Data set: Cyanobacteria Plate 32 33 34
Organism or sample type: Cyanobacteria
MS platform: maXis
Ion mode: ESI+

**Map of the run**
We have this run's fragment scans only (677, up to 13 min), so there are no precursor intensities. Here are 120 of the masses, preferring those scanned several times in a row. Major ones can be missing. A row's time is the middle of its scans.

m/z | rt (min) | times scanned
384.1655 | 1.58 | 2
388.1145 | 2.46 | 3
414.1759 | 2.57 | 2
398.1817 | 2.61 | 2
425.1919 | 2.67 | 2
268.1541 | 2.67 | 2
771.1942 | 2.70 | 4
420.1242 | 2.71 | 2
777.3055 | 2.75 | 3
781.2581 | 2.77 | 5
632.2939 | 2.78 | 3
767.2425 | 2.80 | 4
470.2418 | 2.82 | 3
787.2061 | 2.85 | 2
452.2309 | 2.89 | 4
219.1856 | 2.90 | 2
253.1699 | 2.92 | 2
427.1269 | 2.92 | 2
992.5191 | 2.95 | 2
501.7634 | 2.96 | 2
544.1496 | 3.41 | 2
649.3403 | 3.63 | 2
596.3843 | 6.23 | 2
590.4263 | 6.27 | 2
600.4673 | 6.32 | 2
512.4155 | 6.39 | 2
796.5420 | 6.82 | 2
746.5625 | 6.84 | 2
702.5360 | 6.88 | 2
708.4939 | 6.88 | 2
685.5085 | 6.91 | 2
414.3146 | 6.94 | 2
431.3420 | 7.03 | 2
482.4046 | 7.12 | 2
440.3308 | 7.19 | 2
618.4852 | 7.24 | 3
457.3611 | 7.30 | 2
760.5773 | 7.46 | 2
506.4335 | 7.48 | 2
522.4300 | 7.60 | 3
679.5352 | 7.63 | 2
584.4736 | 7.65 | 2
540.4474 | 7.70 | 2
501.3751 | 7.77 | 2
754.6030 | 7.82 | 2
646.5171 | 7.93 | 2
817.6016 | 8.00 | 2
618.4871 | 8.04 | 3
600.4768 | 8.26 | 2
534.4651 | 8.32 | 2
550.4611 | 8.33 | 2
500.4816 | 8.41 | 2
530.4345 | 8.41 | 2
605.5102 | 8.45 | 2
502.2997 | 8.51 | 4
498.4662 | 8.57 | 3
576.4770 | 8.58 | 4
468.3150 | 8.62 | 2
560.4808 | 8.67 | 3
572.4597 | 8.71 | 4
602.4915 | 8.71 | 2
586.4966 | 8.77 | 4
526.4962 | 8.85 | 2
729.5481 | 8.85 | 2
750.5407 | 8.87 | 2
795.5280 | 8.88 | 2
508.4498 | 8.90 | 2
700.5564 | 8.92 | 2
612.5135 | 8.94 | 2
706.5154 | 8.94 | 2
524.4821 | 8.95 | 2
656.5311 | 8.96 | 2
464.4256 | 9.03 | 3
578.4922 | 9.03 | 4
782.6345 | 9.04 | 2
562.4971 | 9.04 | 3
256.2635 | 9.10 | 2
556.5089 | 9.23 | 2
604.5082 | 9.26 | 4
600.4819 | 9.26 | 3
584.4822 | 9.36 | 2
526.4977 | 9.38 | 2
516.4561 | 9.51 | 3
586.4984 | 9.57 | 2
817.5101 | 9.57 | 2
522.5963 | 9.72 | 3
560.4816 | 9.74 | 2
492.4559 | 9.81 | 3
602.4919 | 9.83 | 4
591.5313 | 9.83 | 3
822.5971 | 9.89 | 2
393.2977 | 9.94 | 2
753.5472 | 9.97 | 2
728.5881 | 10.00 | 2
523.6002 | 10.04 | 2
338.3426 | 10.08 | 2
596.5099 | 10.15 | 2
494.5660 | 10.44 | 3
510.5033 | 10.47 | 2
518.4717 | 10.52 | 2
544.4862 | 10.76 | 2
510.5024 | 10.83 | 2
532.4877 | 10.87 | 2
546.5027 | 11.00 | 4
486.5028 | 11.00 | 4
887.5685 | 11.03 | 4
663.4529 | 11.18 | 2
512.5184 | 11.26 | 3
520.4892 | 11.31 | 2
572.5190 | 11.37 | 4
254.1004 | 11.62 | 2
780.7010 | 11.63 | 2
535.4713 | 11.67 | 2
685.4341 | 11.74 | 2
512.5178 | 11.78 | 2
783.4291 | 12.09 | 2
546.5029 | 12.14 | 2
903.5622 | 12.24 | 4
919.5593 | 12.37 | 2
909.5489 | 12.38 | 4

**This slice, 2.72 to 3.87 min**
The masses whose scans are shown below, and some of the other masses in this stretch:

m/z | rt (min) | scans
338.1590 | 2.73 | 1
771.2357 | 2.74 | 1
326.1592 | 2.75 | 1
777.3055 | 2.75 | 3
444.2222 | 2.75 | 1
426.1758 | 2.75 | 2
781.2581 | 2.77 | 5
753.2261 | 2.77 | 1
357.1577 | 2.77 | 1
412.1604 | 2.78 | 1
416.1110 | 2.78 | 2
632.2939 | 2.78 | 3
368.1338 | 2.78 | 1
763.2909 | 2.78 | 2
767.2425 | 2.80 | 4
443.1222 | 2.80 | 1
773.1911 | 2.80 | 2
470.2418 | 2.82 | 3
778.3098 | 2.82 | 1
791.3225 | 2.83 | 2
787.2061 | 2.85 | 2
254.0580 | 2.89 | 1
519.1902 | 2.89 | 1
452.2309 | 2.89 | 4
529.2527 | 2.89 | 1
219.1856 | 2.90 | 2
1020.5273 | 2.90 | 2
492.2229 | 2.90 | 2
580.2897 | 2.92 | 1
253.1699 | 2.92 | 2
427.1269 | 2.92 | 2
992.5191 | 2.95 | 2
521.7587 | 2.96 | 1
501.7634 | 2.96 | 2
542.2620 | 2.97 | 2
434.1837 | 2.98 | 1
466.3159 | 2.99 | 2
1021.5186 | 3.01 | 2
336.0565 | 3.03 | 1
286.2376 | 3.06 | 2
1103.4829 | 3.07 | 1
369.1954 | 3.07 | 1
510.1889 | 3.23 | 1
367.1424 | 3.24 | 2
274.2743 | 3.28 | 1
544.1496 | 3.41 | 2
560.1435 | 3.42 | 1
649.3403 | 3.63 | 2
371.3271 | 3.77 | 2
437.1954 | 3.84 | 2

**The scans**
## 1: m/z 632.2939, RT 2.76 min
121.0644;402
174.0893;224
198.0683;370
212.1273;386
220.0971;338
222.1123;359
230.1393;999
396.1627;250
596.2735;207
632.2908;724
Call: Mass differences fit 2 H2O to 596.2735.

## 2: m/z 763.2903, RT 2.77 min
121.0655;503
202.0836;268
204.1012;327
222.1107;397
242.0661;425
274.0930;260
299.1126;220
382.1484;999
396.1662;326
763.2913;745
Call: The ion at 382.1484 would be the monomer if this is a proton-bound dimer. Small ions: 121.0655 C8H9O+.

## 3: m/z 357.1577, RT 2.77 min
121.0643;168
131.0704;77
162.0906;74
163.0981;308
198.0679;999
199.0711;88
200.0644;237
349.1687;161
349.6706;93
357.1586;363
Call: Tentative composition C21H22N2NaO2+. Another ion of the same compound would help confirm this.
Annotated peaks:
121.0643 C8H9O+
162.0906 C10H12NO+
163.0981 C10H13NO+•
198.0679 C13H10O2+•
357.1586 precursor

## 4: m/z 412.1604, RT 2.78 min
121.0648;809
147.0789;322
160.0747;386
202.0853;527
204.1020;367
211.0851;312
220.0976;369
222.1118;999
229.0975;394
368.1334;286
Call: Tentative composition C19H26NO9+.
Annotated peaks:
121.0648 C8H9O+
160.0747 C10H10NO+
202.0853 C12H12NO2+
204.1020 C12H14NO2+
211.0851 C10H13NO4+•
220.0976 C12H14NO3+
222.1118 C12H16NO3+
368.1334 C17H22NO8+

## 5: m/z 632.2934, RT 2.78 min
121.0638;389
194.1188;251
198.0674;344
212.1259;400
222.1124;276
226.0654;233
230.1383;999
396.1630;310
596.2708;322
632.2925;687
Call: Mass differences fit 2 H2O to 596.2708.

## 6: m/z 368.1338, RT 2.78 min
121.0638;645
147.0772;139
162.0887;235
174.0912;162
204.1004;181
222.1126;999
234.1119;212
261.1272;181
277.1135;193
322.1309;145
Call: Tentative composition C17H22NO8+.
Annotated peaks:
121.0638 C8H9O+
174.0912 C11H12NO+
204.1004 C12H14NO2+
222.1126 C12H16NO3+
234.1119 C13H16NO3+

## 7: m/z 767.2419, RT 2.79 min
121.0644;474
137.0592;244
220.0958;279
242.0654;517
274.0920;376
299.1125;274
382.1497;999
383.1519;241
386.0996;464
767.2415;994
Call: Unassigned.

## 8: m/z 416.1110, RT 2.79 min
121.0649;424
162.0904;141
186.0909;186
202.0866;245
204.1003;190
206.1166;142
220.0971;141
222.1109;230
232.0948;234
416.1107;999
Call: Formula candidates: C22H19NNaO6+ 0.12.

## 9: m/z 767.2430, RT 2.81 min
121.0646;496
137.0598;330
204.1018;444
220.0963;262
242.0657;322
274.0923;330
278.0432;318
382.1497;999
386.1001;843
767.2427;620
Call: Unassigned.

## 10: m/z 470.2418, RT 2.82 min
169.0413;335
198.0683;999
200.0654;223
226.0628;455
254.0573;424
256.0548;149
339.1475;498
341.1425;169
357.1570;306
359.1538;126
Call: Likely formula C23H36ClN3O5 ([M+H]+, ion C23H37ClN3O5+).
Annotated peaks:
169.0413 C9H10ClO+
198.0683 C10H13ClNO+
200.0654 C7H10N3O4+
226.0628 C11H13ClNO2+
339.1475 C17H24ClN2O3+
341.1425 C20H22ClN2O+
357.1570 C17H26ClN2O4+
359.1538 C20H24ClN2O2+

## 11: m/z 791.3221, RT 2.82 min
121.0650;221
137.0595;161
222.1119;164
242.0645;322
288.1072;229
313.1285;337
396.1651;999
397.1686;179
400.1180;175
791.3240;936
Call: The ion at 396.1651 would be the monomer if this is a proton-bound dimer.

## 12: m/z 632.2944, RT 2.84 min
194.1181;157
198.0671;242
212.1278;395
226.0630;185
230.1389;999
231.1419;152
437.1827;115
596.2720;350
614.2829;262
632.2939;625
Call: Formula C33H40F3N3O6 ([M+H]+), rings plus double bonds: 14. No structure assigned.
Annotated peaks:
230.1389 C11H20NO4+
437.1827 C26H24F3N2O+
596.2720 C33H37F3N3O4+
614.2829 C33H39F3N3O5+
632.2939 precursor

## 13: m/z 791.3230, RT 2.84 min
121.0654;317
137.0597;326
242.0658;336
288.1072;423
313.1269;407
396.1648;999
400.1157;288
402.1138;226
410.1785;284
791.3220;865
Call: The ion at 396.1648 would be the monomer if this is a proton-bound dimer. Small ions: 121.0654 C8H9O+.

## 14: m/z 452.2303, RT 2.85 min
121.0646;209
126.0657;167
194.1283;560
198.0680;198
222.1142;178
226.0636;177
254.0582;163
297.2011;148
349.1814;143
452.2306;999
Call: Tentative composition C23H35ClN3O4+. Another ion of the same compound would help confirm this.
Annotated peaks:
121.0646 C8H9O+
126.0657 C5H8N3O+
194.1283 C10H16N3O+
198.0680 C10H13ClNO+
254.0582 C12H13ClNO3+
349.1814 C20H28ClNO2+•
452.2306 precursor

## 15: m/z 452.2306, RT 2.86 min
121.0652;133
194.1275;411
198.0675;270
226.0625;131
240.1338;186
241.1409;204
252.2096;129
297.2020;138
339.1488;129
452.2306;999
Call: Tentative composition C23H35ClN3O4+. Another ion of the same compound would help confirm this.
Annotated peaks:
121.0652 C8H9O+
194.1275 C10H16N3O+
198.0675 C10H13ClNO+
240.1338 C11H18N3O3+
241.1409 C11H19N3O3+•
452.2306 precursor

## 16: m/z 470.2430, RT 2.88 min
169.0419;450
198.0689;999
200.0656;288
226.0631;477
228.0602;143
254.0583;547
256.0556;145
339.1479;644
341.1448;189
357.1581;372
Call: Likely formula C23H36ClN3O5 ([M+H]+, ion C23H37ClN3O5+).
Annotated peaks:
169.0419 C9H10ClO+
198.0689 C10H13ClNO+
200.0656 C7H10N3O4+
226.0631 C11H13ClNO2+
228.0602 C8H10N3O5+
339.1479 C17H24ClN2O3+
357.1581 C17H26ClN2O4+

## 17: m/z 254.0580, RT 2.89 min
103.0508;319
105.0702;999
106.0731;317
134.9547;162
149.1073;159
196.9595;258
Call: Tentative composition C13H13KNO2+. Another ion of the same compound would help confirm this.

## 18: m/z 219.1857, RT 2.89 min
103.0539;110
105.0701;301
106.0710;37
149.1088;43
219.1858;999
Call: Likely formula C14H22N2 ([M+H]+, ion C14H23N2+). Likely class: Benzene and substituted derivatives.
Annotated peaks:
103.0539 C8H7+
105.0701 C8H9+
219.1858 precursor

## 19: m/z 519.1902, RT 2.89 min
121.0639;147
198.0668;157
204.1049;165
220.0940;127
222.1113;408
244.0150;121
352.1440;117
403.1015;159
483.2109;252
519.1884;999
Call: Mass differences fit HCl to 483.2109.

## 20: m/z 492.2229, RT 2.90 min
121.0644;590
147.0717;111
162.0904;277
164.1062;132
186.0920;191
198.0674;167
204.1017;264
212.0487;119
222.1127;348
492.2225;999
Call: Likely formula C23H36ClN3O5 ([M+Na]+, ion C23H36ClN3NaO5+). Another ion of the same compound would help confirm this.
Annotated peaks:
121.0644 C8H9O+
162.0904 C10H12NO+
164.1062 C10H14NO+
186.0920 C12H12NO+
204.1017 C12H14NO2+
222.1127 C12H16NO3+
492.2225 precursor

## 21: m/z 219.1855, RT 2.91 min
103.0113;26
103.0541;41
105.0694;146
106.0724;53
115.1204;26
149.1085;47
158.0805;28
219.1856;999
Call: Tentative composition C14H23N2+. This spectrum alone may not be enough to confirm it.
Annotated peaks:
103.0541 C8H7+
105.0694 C8H9+
219.1856 precursor

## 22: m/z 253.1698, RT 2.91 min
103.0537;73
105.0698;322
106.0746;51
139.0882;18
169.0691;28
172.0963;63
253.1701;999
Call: Likely formula C17H20N2 ([M+H]+, ion C17H21N2+).
Annotated peaks:
103.0537 C8H7+
105.0698 C8H9+
253.1701 precursor

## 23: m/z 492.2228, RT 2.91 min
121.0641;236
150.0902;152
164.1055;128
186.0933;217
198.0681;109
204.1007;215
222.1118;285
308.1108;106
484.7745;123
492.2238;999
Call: Likely formula C23H36ClN3O5 ([M+Na]+, ion C23H36ClN3NaO5+). Another ion of the same compound would help confirm this.
Annotated peaks:
121.0641 C8H9O+
150.0902 C9H12NO+
164.1055 C8H15NNaO+
198.0681 C10H13ClNO+
222.1118 C12H16NO3+
492.2238 precursor

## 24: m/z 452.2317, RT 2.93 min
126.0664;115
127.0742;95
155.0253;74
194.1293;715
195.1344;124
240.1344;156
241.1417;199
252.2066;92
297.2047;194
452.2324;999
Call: Tentative composition C23H35ClN3O4+. Another ion of the same compound would help confirm this.
Annotated peaks:
126.0664 C5H8N3O+
155.0253 C8H8ClO+
252.2066 C14H26N3O+
297.2047 C17H29O4+
452.2324 precursor

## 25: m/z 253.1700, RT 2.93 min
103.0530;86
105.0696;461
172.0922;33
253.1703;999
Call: Likely formula C17H20N2 ([M+H]+, ion C17H21N2+).
Annotated peaks:
105.0696 C8H9+
253.1703 precursor

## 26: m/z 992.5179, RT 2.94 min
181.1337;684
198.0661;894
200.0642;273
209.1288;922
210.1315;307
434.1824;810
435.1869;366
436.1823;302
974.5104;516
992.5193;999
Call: Mass differences fit H2O to 974.5104.

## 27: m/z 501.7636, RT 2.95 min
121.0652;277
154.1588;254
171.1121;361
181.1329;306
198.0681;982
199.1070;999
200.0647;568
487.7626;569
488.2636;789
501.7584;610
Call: Small ions: 154.1588 C10H20N+, 121.0652 C8H9O+.

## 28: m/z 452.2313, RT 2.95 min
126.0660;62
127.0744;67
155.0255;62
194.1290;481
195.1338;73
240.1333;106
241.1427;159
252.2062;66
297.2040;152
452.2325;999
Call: Tentative composition C23H35ClN3O4+. Another ion of the same compound would help confirm this.
Annotated peaks:
126.0660 C5H8N3O+
127.0744 C7H11O2+
155.0255 C8H8ClO+
194.1290 C10H16N3O+
240.1333 C11H18N3O3+
241.1427 C13H21O4+
252.2062 C14H26N3O+
452.2325 precursor

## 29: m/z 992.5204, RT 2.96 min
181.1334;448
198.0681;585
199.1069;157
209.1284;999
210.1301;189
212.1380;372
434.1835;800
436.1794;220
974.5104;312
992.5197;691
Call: Mass differences fit H2O to 974.5104.

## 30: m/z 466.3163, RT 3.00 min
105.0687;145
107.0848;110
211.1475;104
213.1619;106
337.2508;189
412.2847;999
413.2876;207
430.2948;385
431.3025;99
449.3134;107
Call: Level 3: C26H43NO6 | [M+H]+ | glycocholic acid or isomer | C1(O)CC2C(C(O)CC3CC(O)CCC32C)C2CCC(C(C)CCC(=O)NCC(=O)O)C12C. Belongs to Steroids and steroid derivatives.
Annotated peaks:
211.1475 C16H19+
337.2508 C24H33O+
412.2847 C26H38NO3+
430.2948 C26H40NO4+
449.3134 C26H43NO5+•

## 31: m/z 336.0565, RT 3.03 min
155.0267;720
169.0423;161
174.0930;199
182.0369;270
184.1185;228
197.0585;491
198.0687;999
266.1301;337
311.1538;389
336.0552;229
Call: Formula candidates: C15H15ClN3O2S+ 0.45.

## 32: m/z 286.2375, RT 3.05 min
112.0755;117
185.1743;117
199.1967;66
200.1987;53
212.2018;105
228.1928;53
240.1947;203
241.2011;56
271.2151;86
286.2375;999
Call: Tentative composition C16H32NO3+. This scan alone may not settle the call.
Annotated peaks:
112.0755 C6H10NO+
212.2018 C13H26NO+
240.1947 C14H26NO2+
286.2375 precursor

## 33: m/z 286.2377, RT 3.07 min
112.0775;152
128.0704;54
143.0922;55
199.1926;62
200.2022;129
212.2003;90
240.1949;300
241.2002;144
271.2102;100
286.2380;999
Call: Tentative composition C16H32NO3+. This scan alone may not settle the call.

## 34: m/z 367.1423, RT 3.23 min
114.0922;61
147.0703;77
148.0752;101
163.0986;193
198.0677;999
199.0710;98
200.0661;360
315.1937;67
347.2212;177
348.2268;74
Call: Tentative composition C18H24ClN2O4+.
Annotated peaks:
114.0922 C6H12NO+
148.0752 C9H10NO+
163.0986 C7H16ClN2+
198.0677 C10H13ClNO+

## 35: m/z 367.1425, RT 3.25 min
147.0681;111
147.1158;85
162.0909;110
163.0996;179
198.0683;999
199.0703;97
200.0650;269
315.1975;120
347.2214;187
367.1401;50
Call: Tentative composition C18H24ClN2O4+.
Annotated peaks:
147.0681 C6H12ClN2+
147.1158 C11H15+
162.0909 C10H12NO+
163.0996 C7H16ClN2+
198.0683 C10H13ClNO+
367.1401 precursor

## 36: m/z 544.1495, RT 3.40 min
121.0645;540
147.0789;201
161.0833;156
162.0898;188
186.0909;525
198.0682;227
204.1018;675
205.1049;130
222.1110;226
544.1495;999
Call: No confident match or formula.

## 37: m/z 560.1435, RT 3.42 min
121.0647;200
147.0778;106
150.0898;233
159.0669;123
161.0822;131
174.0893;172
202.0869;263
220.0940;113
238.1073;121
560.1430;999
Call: Unknown.

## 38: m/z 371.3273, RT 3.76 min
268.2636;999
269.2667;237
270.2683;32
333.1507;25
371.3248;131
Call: Tentative composition C21H43N2O3+.
Annotated peaks:
268.2636 C17H34NO+
371.3248 precursor

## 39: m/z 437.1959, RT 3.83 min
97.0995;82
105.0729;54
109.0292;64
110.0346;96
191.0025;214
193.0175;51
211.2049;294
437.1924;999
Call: Tentative composition C24H30NaO6+. This scan alone may not settle the call.

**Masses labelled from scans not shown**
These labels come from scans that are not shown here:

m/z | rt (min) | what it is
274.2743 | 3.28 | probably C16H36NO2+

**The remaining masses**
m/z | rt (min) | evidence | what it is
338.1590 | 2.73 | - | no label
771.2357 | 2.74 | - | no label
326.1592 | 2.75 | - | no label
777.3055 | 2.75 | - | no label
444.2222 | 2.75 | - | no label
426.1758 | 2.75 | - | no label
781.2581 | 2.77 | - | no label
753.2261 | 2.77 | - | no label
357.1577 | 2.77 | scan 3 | tentatively C21H22N2NaO2+
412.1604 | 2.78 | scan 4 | tentatively C19H26NO9+
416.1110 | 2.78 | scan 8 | no label
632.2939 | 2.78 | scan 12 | probably C33H40F3N3O6 [M+H]+
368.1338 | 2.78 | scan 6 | tentatively C17H22NO8+
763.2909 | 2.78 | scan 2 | no label
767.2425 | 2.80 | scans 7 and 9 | no label
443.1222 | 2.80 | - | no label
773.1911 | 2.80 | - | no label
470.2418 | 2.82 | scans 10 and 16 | probably C23H36ClN3O5 [M+H]+
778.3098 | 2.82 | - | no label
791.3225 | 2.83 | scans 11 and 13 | no label
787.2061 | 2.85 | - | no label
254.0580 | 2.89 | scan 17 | tentatively C13H13KNO2+
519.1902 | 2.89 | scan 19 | no label
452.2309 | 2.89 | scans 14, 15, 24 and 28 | tentatively C23H35ClN3O4+
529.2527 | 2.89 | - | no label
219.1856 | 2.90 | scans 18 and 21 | probably C14H22N2 [M+H]+
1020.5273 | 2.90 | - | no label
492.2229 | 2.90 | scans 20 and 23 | probably C23H36ClN3O5 [M+Na]+
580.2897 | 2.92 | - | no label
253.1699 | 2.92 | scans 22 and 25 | probably C17H20N2 [M+H]+
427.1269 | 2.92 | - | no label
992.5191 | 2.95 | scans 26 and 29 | no label
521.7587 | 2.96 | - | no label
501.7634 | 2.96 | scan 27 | no label
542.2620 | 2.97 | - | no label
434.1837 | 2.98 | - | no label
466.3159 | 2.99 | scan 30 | tentatively glycocholic acid or an isomer, C26H43NO6 [M+H]+
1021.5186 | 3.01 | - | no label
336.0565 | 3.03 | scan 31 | no label
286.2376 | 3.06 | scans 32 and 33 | tentatively C16H32NO3+
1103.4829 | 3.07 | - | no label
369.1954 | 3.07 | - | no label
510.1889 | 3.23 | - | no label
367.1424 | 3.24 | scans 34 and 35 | tentatively C18H24ClN2O4+
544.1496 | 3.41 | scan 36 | no label
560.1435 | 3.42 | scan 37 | no label
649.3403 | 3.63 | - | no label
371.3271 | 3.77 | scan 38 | tentatively C21H43N2O3+
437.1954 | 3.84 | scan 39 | tentatively C24H30NaO6+